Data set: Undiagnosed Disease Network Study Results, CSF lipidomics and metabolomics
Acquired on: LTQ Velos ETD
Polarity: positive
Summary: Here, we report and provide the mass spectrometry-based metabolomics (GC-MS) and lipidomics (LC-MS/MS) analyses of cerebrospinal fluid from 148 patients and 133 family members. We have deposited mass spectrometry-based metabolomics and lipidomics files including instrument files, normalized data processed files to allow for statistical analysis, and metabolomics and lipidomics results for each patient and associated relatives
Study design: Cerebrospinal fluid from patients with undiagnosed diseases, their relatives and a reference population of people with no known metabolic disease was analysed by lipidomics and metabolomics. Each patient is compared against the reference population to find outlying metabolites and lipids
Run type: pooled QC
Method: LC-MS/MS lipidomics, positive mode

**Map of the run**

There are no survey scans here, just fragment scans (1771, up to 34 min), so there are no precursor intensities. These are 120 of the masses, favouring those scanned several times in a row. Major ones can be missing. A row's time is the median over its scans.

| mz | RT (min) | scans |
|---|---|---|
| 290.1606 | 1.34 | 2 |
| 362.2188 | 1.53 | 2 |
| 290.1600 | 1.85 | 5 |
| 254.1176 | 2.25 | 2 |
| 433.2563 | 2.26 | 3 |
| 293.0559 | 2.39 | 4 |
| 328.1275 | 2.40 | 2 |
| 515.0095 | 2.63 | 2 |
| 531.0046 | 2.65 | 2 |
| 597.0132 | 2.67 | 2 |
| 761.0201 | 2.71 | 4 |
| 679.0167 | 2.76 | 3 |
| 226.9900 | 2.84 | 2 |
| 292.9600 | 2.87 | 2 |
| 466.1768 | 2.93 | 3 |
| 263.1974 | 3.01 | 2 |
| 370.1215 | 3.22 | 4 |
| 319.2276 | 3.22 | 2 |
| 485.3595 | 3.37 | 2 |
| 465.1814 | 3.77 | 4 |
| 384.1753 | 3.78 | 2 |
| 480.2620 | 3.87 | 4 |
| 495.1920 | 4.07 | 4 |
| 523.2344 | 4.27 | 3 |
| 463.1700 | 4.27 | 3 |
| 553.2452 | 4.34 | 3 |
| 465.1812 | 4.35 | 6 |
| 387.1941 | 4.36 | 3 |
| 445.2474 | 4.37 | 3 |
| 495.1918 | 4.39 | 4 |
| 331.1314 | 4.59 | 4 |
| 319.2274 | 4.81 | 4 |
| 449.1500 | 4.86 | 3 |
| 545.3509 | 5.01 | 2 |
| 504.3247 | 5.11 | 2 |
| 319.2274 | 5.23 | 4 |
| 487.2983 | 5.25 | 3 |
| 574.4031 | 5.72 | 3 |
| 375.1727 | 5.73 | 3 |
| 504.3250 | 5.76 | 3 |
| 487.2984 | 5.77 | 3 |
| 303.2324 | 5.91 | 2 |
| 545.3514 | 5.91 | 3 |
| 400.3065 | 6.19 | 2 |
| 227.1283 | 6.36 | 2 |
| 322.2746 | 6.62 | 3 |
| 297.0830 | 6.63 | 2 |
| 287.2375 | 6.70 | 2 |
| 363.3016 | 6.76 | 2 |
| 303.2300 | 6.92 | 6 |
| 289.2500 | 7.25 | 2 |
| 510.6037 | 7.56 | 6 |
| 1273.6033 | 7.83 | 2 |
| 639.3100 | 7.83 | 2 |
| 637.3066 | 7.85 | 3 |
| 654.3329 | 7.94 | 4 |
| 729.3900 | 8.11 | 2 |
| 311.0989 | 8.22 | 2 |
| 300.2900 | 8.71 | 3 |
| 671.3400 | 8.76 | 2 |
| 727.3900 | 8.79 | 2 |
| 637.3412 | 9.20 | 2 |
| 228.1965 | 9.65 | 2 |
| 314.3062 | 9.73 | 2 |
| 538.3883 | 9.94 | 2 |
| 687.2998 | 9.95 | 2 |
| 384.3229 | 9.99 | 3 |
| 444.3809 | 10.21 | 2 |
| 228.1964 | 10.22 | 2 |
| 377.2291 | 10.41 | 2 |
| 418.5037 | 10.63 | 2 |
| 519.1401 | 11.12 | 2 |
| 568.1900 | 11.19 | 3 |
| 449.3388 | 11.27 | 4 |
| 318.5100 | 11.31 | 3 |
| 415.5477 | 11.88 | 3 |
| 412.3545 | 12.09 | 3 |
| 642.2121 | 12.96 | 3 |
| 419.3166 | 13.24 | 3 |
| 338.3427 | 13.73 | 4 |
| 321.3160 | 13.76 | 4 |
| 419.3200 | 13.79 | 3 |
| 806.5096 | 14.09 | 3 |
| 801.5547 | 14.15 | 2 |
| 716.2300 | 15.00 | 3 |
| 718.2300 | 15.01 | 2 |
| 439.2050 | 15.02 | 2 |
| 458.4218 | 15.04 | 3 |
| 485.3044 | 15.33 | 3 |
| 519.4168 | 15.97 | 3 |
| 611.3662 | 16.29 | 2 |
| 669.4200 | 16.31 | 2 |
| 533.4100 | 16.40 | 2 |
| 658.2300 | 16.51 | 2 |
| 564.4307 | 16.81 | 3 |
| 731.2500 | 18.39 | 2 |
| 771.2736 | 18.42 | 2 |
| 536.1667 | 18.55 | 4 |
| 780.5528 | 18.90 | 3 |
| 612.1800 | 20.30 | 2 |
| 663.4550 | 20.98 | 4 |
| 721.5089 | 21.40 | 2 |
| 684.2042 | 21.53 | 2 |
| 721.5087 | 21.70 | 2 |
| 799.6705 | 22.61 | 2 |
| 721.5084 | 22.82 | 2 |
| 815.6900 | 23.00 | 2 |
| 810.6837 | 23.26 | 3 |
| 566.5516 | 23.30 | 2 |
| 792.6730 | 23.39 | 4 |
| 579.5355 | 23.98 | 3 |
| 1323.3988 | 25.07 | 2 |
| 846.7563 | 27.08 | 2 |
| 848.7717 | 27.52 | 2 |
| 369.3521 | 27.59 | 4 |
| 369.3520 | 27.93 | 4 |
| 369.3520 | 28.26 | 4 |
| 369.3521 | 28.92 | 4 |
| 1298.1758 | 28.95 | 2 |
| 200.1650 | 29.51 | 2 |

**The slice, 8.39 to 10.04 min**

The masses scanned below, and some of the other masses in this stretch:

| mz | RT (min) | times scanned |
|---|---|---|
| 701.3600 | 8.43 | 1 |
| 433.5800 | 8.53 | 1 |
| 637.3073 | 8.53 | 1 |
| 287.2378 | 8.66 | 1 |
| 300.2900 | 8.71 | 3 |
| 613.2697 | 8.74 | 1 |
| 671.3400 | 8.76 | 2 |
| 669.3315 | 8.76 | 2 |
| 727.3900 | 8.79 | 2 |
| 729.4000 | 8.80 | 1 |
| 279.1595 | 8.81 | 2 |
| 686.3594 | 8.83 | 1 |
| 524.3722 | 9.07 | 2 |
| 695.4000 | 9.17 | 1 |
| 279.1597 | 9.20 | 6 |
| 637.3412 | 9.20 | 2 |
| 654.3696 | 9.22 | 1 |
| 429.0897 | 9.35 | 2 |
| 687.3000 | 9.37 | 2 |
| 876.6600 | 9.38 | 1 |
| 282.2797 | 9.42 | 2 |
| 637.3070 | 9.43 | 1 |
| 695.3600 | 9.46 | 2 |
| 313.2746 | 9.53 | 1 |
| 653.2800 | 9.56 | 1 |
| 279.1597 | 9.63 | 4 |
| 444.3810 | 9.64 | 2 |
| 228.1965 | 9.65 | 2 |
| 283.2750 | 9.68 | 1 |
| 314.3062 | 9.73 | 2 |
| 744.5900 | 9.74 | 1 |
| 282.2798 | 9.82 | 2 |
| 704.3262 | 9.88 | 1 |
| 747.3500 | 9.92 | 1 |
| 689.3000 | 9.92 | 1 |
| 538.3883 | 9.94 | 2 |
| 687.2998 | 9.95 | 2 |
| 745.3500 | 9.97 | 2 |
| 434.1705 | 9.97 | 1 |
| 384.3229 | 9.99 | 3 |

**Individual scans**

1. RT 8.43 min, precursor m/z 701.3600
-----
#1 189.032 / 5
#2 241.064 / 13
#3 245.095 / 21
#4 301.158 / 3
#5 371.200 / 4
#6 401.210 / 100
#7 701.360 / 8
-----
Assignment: Ion formula probably C35H59O10P2+. Estimated probability 0.75.
Fragment ions: m/z 189.032 C7H10O4P+ | m/z 241.064 C11H14O4P+ | m/z 245.095 C11H18O4P+ | m/z 401.210 C20H34O6P+ | m/z 701.360 C35H59O10P2+ precursor

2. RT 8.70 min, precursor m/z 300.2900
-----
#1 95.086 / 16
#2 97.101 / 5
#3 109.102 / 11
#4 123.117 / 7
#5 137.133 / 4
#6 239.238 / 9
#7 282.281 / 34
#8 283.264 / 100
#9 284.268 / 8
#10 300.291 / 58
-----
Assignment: Likely Palmitoylethanolamide, CCCCCCCCCCCCCCCC(=O)NCCO or a close isomer (C18H37NO2, [M+H]+). Estimated probability 0.74.
Fragment ions: m/z 95.086 C7H11+ | m/z 97.101 C7H13+ | m/z 109.102 C8H13+ | m/z 123.117 C9H15+ | m/z 239.238 C16H31O+ | m/z 282.281 C18H36NO+ | m/z 283.264 C18H35O2+ | m/z 300.291 C18H38NO2+ precursor

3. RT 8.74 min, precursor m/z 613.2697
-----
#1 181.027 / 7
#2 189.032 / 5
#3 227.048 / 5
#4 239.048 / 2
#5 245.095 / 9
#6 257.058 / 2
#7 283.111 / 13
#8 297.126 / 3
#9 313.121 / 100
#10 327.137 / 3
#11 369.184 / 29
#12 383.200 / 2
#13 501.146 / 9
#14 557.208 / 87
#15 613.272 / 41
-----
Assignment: Tentative formulas, best first: C30H47O9P2+ 0.25. Mass differences fit C4H8 to 557.208.

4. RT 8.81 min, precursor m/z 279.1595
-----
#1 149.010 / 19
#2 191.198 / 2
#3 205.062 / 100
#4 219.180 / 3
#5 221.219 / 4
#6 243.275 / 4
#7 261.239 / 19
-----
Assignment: Composition C16H23O4+; not identified further. A better scan would help confirm this. Some main peaks are unassigned, so the spectrum may be mixed.

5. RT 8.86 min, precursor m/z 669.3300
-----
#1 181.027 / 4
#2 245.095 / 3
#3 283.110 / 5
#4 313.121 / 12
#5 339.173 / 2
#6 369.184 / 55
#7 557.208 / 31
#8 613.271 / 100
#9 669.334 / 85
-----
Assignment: Tentative formulas, best first: C41H46N2NaO5+ 0.36.

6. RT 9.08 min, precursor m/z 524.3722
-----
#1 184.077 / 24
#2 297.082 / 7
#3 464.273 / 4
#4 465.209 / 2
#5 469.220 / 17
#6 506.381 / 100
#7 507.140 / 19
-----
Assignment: Composition C26H55NO7P+; not identified further. Some main peaks are unassigned, so the spectrum may be mixed.

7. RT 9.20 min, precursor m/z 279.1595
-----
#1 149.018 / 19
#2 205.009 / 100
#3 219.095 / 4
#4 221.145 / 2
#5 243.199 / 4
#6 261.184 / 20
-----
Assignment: Composition C16H23O4+; not identified further. A better scan would help confirm this. Some main peaks are unassigned, so the spectrum may be mixed.

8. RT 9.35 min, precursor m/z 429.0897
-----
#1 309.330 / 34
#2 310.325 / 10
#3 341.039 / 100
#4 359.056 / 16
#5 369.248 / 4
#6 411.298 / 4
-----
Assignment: Reads as siloxane background ion. A better scan would help confirm this. Estimated probability 0.93.

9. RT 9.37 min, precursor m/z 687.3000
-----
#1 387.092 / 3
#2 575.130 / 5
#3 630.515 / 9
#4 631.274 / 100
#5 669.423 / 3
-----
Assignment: Ion formula probably C34H48NaO13+. Estimated probability 0.51.
Fragment ions: m/z 631.274 C31H44NaO12+

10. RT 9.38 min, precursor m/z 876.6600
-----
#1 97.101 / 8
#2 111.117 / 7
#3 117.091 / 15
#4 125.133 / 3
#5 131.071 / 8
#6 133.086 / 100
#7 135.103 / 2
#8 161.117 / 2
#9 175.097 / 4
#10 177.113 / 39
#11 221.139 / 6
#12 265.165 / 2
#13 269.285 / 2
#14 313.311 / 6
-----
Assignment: Ion C44H94NO15+, likely [M+NH4]+ of C44H90O15; structure open. Estimated probability 0.84.
Ranked candidates for C44H90O15 [M+NH4]+: CCCCCCCCCCCCCCCCOCCOCCOCCOCCOCCOCCOCCOCCOCCOCCOCCOCCOCCOCCO (48%) | other (52%)
Fragment ions: m/z 97.101 C7H13+ | m/z 111.117 C8H15+ | m/z 117.091 C6H13O2+ | m/z 131.071 C6H11O3+ | m/z 133.086 C6H13O3+ | m/z 177.113 C8H17O4+ | m/z 221.139 C10H21O5+ | m/z 313.311 C20H41O2+

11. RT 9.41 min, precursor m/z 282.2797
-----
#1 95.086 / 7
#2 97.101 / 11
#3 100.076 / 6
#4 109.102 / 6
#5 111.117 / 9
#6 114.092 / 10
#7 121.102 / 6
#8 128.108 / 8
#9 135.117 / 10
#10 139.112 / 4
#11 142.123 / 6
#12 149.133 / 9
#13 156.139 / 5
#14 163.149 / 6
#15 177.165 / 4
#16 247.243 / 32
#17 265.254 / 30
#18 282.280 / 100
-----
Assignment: A weak lead: FA 18:1 amide, C18H35NO, [M+H]+. Estimated probability 0.53.
Fragment ions: m/z 95.086 C7H11+ | m/z 97.101 C7H13+ | m/z 100.076 C5H10NO+ | m/z 109.102 C8H13+ | m/z 111.117 C8H15+ | m/z 114.092 C6H12NO+ | m/z 121.102 C9H13+ | m/z 128.108 C7H14NO+ | m/z 135.117 C10H15+ | m/z 139.112 C9H15O+ | m/z 142.123 C8H16NO+ | m/z 149.133 C11H17+ | m/z 156.139 C9H18NO+ | m/z 247.243 C18H31+ | m/z 265.254 C18H33O+ | m/z 282.280 C18H36NO+ precursor

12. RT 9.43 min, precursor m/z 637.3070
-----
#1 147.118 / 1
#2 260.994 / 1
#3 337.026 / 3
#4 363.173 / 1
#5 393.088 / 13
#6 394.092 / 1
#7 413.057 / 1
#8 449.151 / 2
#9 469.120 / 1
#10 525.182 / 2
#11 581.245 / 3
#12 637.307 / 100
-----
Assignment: Mass differences fit C4H8 to 581.245. Fragments with one fitting formula: 147.118 C11H15+.

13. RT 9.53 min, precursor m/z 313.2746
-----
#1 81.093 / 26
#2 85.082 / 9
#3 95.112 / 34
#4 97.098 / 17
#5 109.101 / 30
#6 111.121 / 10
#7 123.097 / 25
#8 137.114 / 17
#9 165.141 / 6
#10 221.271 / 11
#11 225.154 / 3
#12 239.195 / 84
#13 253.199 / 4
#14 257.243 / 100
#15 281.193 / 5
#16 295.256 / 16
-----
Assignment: Ion formula probably C19H37O3+. A better scan would help confirm this.

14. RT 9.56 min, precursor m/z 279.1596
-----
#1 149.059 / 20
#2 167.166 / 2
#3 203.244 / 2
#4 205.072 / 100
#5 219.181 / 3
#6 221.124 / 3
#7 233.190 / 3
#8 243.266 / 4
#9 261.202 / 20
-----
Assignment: Composition C16H23O4+; not identified further. A better scan would help confirm this. Some main peaks are unassigned, so the spectrum may be mixed.

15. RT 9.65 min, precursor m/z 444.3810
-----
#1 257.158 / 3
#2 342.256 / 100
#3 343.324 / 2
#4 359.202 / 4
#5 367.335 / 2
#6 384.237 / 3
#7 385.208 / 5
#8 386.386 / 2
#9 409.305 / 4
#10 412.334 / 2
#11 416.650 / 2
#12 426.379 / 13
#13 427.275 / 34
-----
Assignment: Ion formula probably C24H50N3O4+. A better scan would help confirm this. Some main peaks are unassigned, so the spectrum may be mixed.

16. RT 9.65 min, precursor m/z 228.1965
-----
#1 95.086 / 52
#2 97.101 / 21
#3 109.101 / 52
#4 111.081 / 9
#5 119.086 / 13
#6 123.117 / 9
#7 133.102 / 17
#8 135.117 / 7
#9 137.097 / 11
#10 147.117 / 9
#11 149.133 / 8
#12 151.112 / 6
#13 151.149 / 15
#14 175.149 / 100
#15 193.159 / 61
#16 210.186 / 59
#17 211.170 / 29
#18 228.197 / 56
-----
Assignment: Composition C13H26NO2+; not identified further. Estimated probability 1.00.
Fragment ions: m/z 95.086 C7H11+ | m/z 97.101 C7H13+ | m/z 109.101 C8H13+ | m/z 111.081 C7H11O+ | m/z 119.086 C9H11+ | m/z 123.117 C9H15+ | m/z 133.102 C10H13+ | m/z 135.117 C10H15+ | m/z 147.117 C11H15+ | m/z 149.133 C11H17+ | m/z 151.112 C10H15O+ | m/z 151.149 C11H19+ | m/z 175.149 C13H19+ | m/z 193.159 C13H21O+ | m/z 210.186 C13H24NO+ | m/z 211.170 C13H23O2+ | m/z 228.197 C13H26NO2+ precursor

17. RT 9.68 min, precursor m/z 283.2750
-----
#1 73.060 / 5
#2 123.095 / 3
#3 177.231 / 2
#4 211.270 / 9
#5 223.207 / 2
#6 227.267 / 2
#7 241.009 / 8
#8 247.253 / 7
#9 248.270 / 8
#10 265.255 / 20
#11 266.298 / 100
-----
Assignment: Ion formula probably C17H35N2O+. A better scan would help confirm this.

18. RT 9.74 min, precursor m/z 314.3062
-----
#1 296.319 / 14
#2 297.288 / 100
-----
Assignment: Ion formula probably C19H40NO2+. Some main peaks are unassigned, so the spectrum may be mixed.

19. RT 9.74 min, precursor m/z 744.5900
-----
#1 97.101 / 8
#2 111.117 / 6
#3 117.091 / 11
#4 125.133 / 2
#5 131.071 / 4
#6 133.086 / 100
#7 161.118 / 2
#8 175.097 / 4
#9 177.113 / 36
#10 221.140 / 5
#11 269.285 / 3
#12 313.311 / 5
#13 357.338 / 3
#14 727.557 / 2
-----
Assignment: Tentative formulas, best first: C42H83NO7P+ 0.70; C44H78N3O6+ 0.10. Top candidate: [M+H]+ of C42H82NO7P. If C42H83NO7P+: fragment formulas: 313.311 C20H41O2+, 131.071 C6H11O3+, 117.091 C6H13O2+, 111.117 C8H15+, 97.101 C7H13+.

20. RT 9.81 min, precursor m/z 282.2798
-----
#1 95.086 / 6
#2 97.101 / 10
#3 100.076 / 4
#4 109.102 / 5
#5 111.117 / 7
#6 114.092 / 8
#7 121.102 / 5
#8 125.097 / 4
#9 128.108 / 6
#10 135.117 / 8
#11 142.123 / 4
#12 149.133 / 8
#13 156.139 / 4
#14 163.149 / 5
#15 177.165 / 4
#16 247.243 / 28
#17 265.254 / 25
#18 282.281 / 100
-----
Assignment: A weak lead: FA 18:1 amide, C18H35NO, [M+H]+. Estimated probability 0.61.
Fragment ions: m/z 95.086 C7H11+ | m/z 97.101 C7H13+ | m/z 100.076 C5H10NO+ | m/z 109.102 C8H13+ | m/z 111.117 C8H15+ | m/z 114.092 C6H12NO+ | m/z 121.102 C9H13+ | m/z 125.097 C8H13O+ | m/z 128.108 C7H14NO+ | m/z 135.117 C10H15+ | m/z 142.123 C8H16NO+ | m/z 149.133 C11H17+ | m/z 156.139 C9H18NO+ | m/z 247.243 C18H31+ | m/z 265.254 C18H33O+ | m/z 282.281 C18H36NO+ precursor

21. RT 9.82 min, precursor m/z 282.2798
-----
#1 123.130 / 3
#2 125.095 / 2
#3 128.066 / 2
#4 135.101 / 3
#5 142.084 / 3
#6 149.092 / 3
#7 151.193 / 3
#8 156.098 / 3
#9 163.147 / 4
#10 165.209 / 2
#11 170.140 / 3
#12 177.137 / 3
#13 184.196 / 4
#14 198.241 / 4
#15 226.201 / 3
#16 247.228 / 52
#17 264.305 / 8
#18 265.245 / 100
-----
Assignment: Ion formula probably C18H36NO+. Some main peaks are unassigned, so the spectrum may be mixed.

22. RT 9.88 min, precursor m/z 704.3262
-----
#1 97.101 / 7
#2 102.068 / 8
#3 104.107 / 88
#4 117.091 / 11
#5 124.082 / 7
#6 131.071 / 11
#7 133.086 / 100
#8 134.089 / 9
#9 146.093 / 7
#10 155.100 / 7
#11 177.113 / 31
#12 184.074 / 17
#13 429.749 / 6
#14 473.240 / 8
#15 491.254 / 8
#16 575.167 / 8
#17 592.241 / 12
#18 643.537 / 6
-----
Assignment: Tentative formulas, best first: C38H44F2N5O6+ 0.84. Top candidate: [M+H]+ of C38H43F2N5O6. If C38H44F2N5O6+: fragments: 155.100 C5H13F2N2O+, 146.093 C5H12N3O2+, 131.071 C6H11O3+, 117.091 C6H13O2+, 104.107 C5H14NO+, 97.101 C7H13+.

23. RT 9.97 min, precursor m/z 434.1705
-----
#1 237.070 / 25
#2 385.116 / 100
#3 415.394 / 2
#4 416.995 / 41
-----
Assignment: Ion formula probably C22H26F2N3O2S+. A better scan would help confirm this.

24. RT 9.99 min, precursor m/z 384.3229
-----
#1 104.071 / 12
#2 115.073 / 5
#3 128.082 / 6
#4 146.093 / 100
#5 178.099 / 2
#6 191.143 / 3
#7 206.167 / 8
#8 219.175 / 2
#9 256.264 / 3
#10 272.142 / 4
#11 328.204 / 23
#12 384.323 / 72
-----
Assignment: Ion C21H42N3O3+, likely [M+H]+ of C21H41N3O3; structure open. Estimated probability 0.87. Class: Carboxylic acids and derivatives.
Ranked candidates for C21H41N3O3 [M+H]+: CCCCCCCCCCCCCCCC(=O)NC(=N)N(C)CC(=O)OC (in silico) (15%) | other (85%)
Fragment ions: m/z 104.071 C4H10NO2+ | m/z 128.082 C5H10N3O+ | m/z 146.093 C5H12N3O2+ | m/z 384.323 C21H42N3O3+ precursor

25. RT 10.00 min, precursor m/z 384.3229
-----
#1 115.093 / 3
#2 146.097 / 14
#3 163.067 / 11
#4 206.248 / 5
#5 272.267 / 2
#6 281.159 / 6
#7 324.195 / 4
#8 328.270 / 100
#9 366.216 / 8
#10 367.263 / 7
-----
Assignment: Composition C21H42N3O3+; not identified further. A better scan would help confirm this.

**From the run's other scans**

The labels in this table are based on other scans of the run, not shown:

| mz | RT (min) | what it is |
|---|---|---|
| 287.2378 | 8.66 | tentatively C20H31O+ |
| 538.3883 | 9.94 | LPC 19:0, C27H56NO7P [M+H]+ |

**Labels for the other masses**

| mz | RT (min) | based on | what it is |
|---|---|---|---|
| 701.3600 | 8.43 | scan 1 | tentatively C35H59O10P2+ |
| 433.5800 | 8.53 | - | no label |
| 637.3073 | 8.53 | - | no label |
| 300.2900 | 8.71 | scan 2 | likely Palmitoylethanolamide or an isomer, C18H37NO2 [M+H]+ |
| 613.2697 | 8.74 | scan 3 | no label |
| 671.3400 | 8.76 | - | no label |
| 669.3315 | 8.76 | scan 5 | no label |
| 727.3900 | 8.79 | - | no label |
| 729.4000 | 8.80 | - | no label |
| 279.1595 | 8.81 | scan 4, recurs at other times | probably C16H23O4+ (the spectrum may be mixed) (perhaps background, or a peak's tail) |
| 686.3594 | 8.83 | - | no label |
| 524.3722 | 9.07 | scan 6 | probably C26H55NO7P+ (the spectrum may be mixed) |
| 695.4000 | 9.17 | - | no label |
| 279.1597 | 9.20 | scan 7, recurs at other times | probably C16H23O4+ (the spectrum may be mixed) (perhaps background, or a peak's tail) |
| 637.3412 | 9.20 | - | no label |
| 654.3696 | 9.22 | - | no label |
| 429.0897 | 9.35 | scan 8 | probably a siloxane background ion |
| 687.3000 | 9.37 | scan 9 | tentatively C34H48NaO13+ |
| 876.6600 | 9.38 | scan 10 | probably C44H90O15 [M+NH4]+ |
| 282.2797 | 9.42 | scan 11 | tentatively FA 18:1 amide, C18H35NO [M+H]+, usually a lab contaminant |
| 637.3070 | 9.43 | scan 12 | no label |
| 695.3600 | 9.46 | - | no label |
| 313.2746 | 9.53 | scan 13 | tentatively C19H37O3+ |
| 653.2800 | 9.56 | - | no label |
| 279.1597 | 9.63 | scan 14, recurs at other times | probably C16H23O4+ (the spectrum may be mixed) (perhaps background, or a peak's tail) |
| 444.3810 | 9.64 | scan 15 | tentatively C24H50N3O4+ (the spectrum may be mixed) |
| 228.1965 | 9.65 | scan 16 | C13H26NO2+ |
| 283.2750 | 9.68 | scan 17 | tentatively C17H35N2O+ |
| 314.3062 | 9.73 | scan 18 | tentatively C19H40NO2+ (the spectrum may be mixed) |
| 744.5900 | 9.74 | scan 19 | no label |
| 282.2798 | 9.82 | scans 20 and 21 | tentatively FA 18:1 amide, C18H35NO [M+H]+, usually a lab contaminant |
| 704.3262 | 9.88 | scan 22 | no label |
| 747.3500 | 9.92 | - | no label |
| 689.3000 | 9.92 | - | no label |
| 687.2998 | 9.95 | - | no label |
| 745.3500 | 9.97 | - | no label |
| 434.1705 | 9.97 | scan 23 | tentatively C22H26F2N3O2S+ |
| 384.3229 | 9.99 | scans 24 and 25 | probably C21H41N3O3 [M+H]+ |